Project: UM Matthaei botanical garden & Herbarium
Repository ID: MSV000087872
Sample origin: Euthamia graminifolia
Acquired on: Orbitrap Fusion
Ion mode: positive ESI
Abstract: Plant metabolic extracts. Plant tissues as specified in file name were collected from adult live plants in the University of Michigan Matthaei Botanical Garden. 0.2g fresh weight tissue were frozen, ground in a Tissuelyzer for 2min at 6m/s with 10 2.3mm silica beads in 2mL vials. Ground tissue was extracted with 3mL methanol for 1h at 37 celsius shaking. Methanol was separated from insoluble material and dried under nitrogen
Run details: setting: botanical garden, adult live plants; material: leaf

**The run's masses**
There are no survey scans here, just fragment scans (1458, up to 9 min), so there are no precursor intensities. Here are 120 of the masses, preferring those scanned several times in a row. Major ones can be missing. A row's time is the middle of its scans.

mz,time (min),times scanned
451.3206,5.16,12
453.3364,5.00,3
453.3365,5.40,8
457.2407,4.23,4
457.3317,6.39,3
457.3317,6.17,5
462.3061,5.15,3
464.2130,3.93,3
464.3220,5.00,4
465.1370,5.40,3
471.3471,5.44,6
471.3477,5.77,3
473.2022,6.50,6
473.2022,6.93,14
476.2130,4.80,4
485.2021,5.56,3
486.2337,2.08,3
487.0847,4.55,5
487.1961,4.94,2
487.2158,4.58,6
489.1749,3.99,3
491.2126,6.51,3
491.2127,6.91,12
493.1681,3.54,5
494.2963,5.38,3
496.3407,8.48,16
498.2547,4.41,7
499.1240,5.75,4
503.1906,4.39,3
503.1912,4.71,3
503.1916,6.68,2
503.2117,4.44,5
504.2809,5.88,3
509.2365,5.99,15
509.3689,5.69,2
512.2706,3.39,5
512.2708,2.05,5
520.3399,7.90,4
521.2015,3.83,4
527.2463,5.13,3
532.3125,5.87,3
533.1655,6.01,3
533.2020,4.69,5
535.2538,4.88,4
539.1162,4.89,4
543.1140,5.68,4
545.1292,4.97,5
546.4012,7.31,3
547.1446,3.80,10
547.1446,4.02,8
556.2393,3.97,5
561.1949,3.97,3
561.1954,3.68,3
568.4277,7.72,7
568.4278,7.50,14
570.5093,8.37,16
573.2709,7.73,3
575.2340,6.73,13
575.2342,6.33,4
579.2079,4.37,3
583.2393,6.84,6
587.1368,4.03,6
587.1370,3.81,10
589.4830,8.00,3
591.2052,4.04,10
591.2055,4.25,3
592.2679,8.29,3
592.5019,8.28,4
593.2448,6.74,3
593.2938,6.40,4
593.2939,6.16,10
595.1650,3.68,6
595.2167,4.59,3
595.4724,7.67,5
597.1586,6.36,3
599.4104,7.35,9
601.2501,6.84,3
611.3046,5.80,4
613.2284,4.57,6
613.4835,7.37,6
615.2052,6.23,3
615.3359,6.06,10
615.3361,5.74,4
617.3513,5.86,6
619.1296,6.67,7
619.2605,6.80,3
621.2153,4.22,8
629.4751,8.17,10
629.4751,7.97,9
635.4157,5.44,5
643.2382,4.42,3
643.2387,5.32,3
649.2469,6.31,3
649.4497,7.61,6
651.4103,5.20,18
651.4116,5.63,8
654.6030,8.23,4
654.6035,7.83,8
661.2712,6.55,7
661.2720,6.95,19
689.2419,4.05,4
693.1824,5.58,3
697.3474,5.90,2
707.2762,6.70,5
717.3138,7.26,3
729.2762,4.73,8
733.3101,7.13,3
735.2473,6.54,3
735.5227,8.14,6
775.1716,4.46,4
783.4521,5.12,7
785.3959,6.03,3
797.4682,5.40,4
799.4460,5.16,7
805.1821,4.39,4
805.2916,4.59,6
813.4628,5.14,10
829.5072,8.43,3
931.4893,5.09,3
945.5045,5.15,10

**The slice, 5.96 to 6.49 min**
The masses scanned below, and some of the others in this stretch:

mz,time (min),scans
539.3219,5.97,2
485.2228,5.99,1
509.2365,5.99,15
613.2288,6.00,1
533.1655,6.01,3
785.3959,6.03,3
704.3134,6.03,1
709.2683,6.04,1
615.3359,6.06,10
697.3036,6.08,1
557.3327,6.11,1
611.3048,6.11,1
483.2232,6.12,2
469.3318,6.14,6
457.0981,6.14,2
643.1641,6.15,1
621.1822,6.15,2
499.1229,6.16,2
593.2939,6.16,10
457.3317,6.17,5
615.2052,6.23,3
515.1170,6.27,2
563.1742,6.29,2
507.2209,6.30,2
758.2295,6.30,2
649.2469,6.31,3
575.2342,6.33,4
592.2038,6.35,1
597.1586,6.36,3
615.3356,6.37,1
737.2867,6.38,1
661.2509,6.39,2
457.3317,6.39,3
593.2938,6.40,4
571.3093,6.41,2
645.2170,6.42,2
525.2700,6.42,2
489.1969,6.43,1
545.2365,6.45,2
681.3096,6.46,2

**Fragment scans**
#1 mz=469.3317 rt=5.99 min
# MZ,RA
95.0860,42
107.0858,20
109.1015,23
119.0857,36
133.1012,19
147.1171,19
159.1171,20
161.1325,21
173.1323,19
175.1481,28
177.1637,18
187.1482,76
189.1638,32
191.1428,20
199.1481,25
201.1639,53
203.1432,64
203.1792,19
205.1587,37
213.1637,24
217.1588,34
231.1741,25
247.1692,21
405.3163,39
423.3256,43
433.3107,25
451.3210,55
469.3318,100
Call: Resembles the [M+H]+ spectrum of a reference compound (C=C(C)C1CCC2(C(=O)O)CCC3(C)C(CCC4C5(C)CCC(=O)C(C)(C)C5C(O)CC43C)C12, m/z 471.3469); the precursor differs by -H2. That gives C30H44O4 ([M+H]+). Treat the relationship as a lead only.
Peak formulas, by exact mass: 95.0860: C7H11+; 107.0858: C8H11+; 109.1015: C8H13+; 119.0857: C9H11+; 133.1012: C10H13+; 147.1171: C11H15+; 159.1171: C12H15+; 161.1325: C12H17+; 173.1323: C13H17+; 175.1481: C13H19+; 177.1637: C13H21+; 187.1482: C14H19+; 189.1638: C14H21+; 191.1428: C13H19O+; 199.1481: C15H19+; 201.1639: C15H21+; 203.1432: C14H19O+; 203.1792: C15H23+; 205.1587: C14H21O+; 213.1637: C16H21+; 217.1588: C15H21O+; 231.1741: C16H23O+; 405.3163: C29H41O+ (CH2O2 + H2O lost); 433.3107: C30H41O2+ (2 H2O lost); 451.3210: C30H43O3+ (H2O lost); 469.3318: precursor

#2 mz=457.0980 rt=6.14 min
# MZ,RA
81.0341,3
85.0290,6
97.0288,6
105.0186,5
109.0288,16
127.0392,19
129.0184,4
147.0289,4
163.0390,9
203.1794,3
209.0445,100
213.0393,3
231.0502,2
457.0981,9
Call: The ion is C19H21O13+. Confidence 1.00.
Peak formulas, by exact mass: 85.0290: C4H5O2+; 97.0288: C5H5O2+; 105.0186: C3H5O4+; 109.0288: C6H5O2+; 127.0392: C6H7O3+; 147.0289: C5H7O5+; 209.0445: C10H9O5+; 457.0981: precursor

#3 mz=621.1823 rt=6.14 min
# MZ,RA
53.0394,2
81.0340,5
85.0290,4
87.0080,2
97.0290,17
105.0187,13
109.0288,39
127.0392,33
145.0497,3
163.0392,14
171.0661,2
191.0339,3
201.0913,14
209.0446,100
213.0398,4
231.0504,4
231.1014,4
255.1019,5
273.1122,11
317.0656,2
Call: Tentative composition C29H33O15+. Confidence 0.81.
Peak formulas, by exact mass: 81.0340: C5H5O+; 97.0290: C5H5O2+; 105.0187: C3H5O4+; 109.0288: C6H5O2+; 127.0392: C6H7O3+; 201.0913: C13H13O2+; 209.0446: C10H9O5+; 255.1019: C16H15O3+; 273.1122: C16H17O4+

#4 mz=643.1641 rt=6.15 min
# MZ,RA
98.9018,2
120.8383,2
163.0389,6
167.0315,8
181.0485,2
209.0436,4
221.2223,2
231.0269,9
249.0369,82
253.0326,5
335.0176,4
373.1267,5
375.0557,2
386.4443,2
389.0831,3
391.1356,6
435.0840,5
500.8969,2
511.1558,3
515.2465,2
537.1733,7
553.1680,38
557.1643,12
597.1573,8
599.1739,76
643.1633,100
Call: Tentative composition C29H32NaO15+. Confidence 0.83.
Peak formulas, by exact mass: 167.0315: C6H8NaO4+; 231.0269: C10H8NaO5+; 249.0369: C10H10NaO6+; 253.0326: C9H10NaO7+; 373.1267: C18H22NaO7+; 391.1356: C18H24NaO8+; 537.1733: C27H30NaO10+; 553.1680: C27H30NaO11+ (C2H2O4 lost); 557.1643: C26H30NaO12+ (C3H2O3 lost); 597.1573: C28H30NaO13+ (CH2O2 lost); 599.1739: C28H32NaO13+ (CO2 lost); 643.1633: precursor

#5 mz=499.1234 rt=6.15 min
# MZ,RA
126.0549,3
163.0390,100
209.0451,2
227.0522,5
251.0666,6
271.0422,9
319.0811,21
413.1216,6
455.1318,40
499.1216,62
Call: Tentative composition C23H24NaO11+. Confidence 0.57.
Peak formulas, by exact mass: 227.0522: C8H12NaO6+; 271.0422: C9H12NaO8+; 319.0811: C16H15O7+; 413.1216: C20H22NaO8+ (C3H2O3 lost); 455.1318: C22H24NaO9+ (CO2 lost); 499.1216: precursor

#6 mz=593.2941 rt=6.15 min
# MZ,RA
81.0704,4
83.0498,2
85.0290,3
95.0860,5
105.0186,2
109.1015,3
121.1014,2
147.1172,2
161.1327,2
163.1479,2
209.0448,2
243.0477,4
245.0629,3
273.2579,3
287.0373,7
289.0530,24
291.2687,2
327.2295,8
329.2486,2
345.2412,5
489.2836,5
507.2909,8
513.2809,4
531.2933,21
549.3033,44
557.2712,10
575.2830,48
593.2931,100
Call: C29H46NaO11+; most likely C29H46O11 as [M+Na]+. No structure assigned. Confidence 0.88. Likely class: Prenol lipids.
Peak formulas, by exact mass: 81.0704: C6H9+; 83.0498: C5H7O+; 85.0290: C4H5O2+; 95.0860: C7H11+; 105.0186: C3H5O4+; 109.1015: C8H13+; 209.0448: C10H9O5+; 243.0477: C8H12NaO7+; 245.0629: C8H14NaO7+; 273.2579: C20H33+; 287.0373: C9H12NaO9+; 289.0530: C9H14NaO9+; 291.2687: C20H35O+; 327.2295: C20H32NaO2+; 345.2412: C20H34NaO3+; 531.2933: C28H44NaO8+ (CH2O3 lost); 549.3033: C28H46NaO9+ (CO2 lost); 575.2830: C29H44NaO10+ (H2O lost); 593.2931: precursor

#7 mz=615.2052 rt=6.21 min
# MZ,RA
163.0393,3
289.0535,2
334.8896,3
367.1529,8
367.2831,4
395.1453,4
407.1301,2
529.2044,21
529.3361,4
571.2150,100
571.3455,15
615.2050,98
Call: C29H36NaO13+; most likely C29H36O13 as [M+Na]+. No structure assigned. Confidence 0.94.
Peak formulas, by exact mass: 367.1529: C20H24NaO5+; 529.2044: C26H34NaO10+ (C3H2O3 lost); 571.2150: C28H36NaO11+ (CO2 lost); 615.2050: precursor

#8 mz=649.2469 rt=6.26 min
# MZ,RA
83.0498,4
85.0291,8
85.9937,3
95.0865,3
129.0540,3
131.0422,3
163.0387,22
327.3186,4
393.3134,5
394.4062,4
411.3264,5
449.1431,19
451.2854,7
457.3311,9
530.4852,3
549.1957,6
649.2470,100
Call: Tentative composition C30H42NaO14+. Confidence 0.79.
Peak formulas, by exact mass: 83.0498: C5H7O+; 85.0291: C4H5O2+; 95.0865: C7H11+; 129.0540: C6H9O3+; 449.1431: C20H26NaO10+; 649.2470: precursor

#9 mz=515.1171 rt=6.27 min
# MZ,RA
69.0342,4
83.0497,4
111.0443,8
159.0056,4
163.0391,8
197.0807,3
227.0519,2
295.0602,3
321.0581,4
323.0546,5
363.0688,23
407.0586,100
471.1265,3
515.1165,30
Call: C23H24NaO12+; most likely C23H24O12 as [M+Na]+. No structure assigned. Confidence 0.92.
Peak formulas, by exact mass: 111.0443: C6H7O2+; 321.0581: C13H14NaO8+; 323.0546: C18H11O6+; 363.0688: C15H16NaO9+; 407.0586: C16H16NaO11+; 515.1165: precursor

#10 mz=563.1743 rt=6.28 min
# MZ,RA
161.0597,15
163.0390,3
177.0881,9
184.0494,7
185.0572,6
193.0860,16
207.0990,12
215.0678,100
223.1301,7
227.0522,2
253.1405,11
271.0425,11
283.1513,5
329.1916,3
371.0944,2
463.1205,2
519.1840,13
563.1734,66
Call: Tentative composition C25H32NaO13+. Confidence 0.51.
Peak formulas, by exact mass: 161.0597: C10H9O2+; 177.0881: C9H14NaO2+; 185.0572: C10H10NaO2+; 193.0860: C11H13O3+; 207.0990: C10H16NaO3+; 215.0678: C11H12NaO3+; 223.1301: C11H20NaO3+; 253.1405: C12H22NaO4+; 271.0425: C9H12NaO8+; 283.1513: C13H24NaO5+; 519.1840: C24H32NaO11+ (CO2 lost); 563.1734: precursor

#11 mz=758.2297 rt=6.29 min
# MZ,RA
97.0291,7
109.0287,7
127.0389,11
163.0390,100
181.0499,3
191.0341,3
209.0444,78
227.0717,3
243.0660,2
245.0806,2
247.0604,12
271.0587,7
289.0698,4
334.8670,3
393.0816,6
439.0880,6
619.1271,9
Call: Tentative composition C36H40NO17+. Confidence 0.72.
Peak formulas, by exact mass: 97.0291: C5H5O2+; 109.0287: C6H5O2+; 127.0389: C6H7O3+; 209.0444: C10H9O5+; 247.0604: C13H11O5+; 393.0816: C18H17O10+; 439.0880: C19H19O12+

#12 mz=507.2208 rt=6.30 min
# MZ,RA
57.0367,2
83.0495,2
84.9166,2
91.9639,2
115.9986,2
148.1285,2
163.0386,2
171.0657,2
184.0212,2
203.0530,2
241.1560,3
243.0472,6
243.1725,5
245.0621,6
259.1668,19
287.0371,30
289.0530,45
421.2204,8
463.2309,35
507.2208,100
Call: C24H36NaO10+; most likely C24H36O10 as [M+Na]+. No structure assigned. Confidence 0.83.
Peak formulas, by exact mass: 171.0657: C8H11O4+; 203.0530: C6H12NaO6+; 241.1560: C15H22NaO+; 243.0472: C8H12NaO7+; 243.1725: C15H24NaO+; 259.1668: C15H24NaO2+; 287.0371: C9H12NaO9+; 289.0530: C9H14NaO9+; 421.2204: C21H34NaO7+ (C3H2O3 lost); 463.2309: C23H36NaO8+ (CO2 lost); 507.2208: precursor

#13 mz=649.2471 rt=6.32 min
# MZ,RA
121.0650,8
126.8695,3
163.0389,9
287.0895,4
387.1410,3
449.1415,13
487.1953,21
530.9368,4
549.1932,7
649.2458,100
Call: C30H42NaO14+; most likely C30H42O14 as [M+Na]+. No structure assigned. Confidence 0.90.
Peak formulas, by exact mass: 121.0650: C8H9O+; 287.0895: C14H16NaO5+; 387.1410: C19H24NaO7+; 449.1415: C20H26NaO10+; 487.1953: C24H32NaO9+; 549.1932: C25H34NaO12+; 649.2458: precursor

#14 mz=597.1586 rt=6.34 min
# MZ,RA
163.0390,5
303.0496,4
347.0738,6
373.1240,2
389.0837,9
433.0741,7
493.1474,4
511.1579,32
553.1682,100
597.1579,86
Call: C28H30NaO13+; most likely C28H30O13 as [M+Na]+. No structure assigned. Confidence 0.99. Likely class: Organooxygen compounds.
Peak formulas, by exact mass: 347.0738: C15H16NaO8+; 389.0837: C17H18NaO9+; 433.0741: C18H18NaO11+; 511.1579: C25H28NaO10+ (C3H2O3 lost); 553.1682: C27H30NaO11+ (CO2 lost); 597.1579: precursor

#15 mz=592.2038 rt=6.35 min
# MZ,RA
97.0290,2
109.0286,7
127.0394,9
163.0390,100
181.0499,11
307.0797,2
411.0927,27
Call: Comes out with scan 14, and together they fit one molecule, C28H30O13, as [M+Na]+ there and [M+NH4]+ here. That would make the ion C28H34NO13+.
Peak formulas, by exact mass: 109.0286: C6H5O2+; 127.0394: C6H7O3+; 181.0499: C9H9O4+; 411.0927: C18H19O11+

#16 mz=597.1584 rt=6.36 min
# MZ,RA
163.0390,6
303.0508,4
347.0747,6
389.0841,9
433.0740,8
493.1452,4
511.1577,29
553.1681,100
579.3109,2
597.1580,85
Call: C28H30NaO13+; most likely C28H30O13 as [M+Na]+. No structure assigned. Confidence 0.99. Likely class: Organooxygen compounds.
Peak formulas, by exact mass: 347.0747: C15H16NaO8+; 389.0841: C17H18NaO9+; 433.0740: C18H18NaO11+; 511.1577: C25H28NaO10+ (C3H2O3 lost); 553.1681: C27H30NaO11+ (CO2 lost); 597.1580: precursor

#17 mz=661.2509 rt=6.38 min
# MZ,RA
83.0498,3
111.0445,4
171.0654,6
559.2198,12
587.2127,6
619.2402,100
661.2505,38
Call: Mass differences fit C2H2O to 619.2402. Fragments with one fitting formula: 171.0654 C8H11O4+. Tentative formulas, best first: C34H37N4O10+, score 0.28. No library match.

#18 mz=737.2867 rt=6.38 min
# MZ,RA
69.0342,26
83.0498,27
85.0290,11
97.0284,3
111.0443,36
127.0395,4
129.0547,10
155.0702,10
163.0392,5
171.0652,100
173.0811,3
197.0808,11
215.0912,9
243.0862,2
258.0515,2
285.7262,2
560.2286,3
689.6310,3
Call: Tentative formulas, best first: C32H49O19+, score 0.73. Top candidate: [M+H]+ of C32H48O19. Assuming C32H49O19+: peaks explained: 215.0912 C10H15O5+, 197.0808 C10H13O4+, 171.0652 C8H11O4+, 155.0702 C8H11O3+, 129.0547 C6H9O3+, 127.0395 C6H7O3+, 111.0443 C6H7O2+, 85.0290 C4H5O2+, 83.0498 C5H7O+, 69.0342 C4H5O+. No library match.

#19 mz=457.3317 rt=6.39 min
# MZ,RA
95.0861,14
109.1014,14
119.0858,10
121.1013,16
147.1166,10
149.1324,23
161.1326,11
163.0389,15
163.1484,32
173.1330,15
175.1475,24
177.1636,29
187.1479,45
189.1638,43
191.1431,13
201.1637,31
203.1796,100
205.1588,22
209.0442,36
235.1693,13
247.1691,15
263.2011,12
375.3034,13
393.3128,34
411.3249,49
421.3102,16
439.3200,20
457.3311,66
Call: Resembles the [M+H]+ spectrum of Maslinic acid (CC1(C)CCC2(C(=O)O)CCC3(C)C(=CCC4C5(C)CC(O)C(O)C(C)(C)C5CCC43C)C2C1, m/z 473.3625); the precursor differs by -CH4. So [M+H]+ of C29H44O4. The scaffold is a hypothesis.
Peak formulas, by exact mass: 95.0861: C7H11+; 109.1014: C8H13+; 119.0858: C9H11+; 121.1013: C9H13+; 147.1166: C11H15+; 149.1324: C11H17+; 161.1326: C12H17+; 163.1484: C12H19+; 173.1330: C13H17+; 175.1475: C13H19+; 177.1636: C13H21+; 187.1479: C14H19+; 189.1638: C14H21+; 191.1431: C13H19O+; 201.1637: C15H21+; 203.1796: C15H23+; 205.1588: C14H21O+; 411.3249: C28H43O2+ (CH2O2 lost); 421.3102: C29H41O2+ (2 H2O lost); 457.3311: precursor

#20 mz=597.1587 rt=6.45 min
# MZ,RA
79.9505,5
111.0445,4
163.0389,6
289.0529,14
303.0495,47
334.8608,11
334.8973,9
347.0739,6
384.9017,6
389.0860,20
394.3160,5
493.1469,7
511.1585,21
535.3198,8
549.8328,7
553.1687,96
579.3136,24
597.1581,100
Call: C28H30NaO13+; most likely C28H30O13 as [M+Na]+. No structure assigned. Confidence 0.93. Likely class: Organooxygen compounds.
Peak formulas, by exact mass: 111.0445: C6H7O2+; 289.0529: C9H14NaO9+; 303.0495: C15H11O7+; 347.0739: C15H16NaO8+; 389.0860: C19H17O9+; 493.1469: C25H26NaO9+; 511.1585: C25H28NaO10+ (C3H2O3 lost); 553.1687: C27H30NaO11+ (CO2 lost); 597.1581: precursor

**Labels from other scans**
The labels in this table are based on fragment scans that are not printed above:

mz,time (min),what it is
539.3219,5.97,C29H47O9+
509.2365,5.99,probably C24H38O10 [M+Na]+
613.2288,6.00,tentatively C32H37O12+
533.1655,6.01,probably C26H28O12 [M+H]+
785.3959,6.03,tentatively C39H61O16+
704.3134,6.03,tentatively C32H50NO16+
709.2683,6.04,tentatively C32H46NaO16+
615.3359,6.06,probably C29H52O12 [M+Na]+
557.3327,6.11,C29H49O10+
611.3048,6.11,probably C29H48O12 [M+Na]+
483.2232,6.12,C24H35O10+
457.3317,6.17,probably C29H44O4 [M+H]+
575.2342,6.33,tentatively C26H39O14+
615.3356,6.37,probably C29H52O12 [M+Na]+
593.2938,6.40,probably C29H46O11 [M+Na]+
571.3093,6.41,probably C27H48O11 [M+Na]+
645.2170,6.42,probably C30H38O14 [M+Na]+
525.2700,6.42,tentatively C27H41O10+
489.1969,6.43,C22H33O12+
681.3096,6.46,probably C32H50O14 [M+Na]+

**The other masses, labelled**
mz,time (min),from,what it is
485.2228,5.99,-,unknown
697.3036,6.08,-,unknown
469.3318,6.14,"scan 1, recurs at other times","probably C30H44O4 [M+H]+ (perhaps background, or a peak's tail)"
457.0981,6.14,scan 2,C19H21O13+
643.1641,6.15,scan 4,tentatively C29H32NaO15+
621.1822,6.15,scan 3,tentatively C29H33O15+
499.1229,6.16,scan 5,tentatively C23H24NaO11+
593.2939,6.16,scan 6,probably C29H46O11 [M+Na]+
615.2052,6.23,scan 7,probably C29H36O13 [M+Na]+
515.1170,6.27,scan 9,probably C23H24O12 [M+Na]+
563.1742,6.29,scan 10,tentatively C25H32NaO13+
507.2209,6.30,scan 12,probably C24H36O10 [M+Na]+
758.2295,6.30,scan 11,tentatively C36H40NO17+
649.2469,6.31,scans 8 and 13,probably C30H42O14 [M+Na]+
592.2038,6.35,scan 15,probably C28H30O13 [M+NH4]+
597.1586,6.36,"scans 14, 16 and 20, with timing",probably [M+Na]+ of the molecule that gives 592.2038 (C28H30O13)
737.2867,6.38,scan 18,unknown
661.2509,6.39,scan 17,unknown
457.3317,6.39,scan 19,probably C29H44O4 [M+H]+
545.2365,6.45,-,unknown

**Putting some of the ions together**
- At 6.35 min, 2 masses probably come from one molecule, C28H30O13: 592.2038 [M+NH4]+ and 597.1586 [M+Na]+.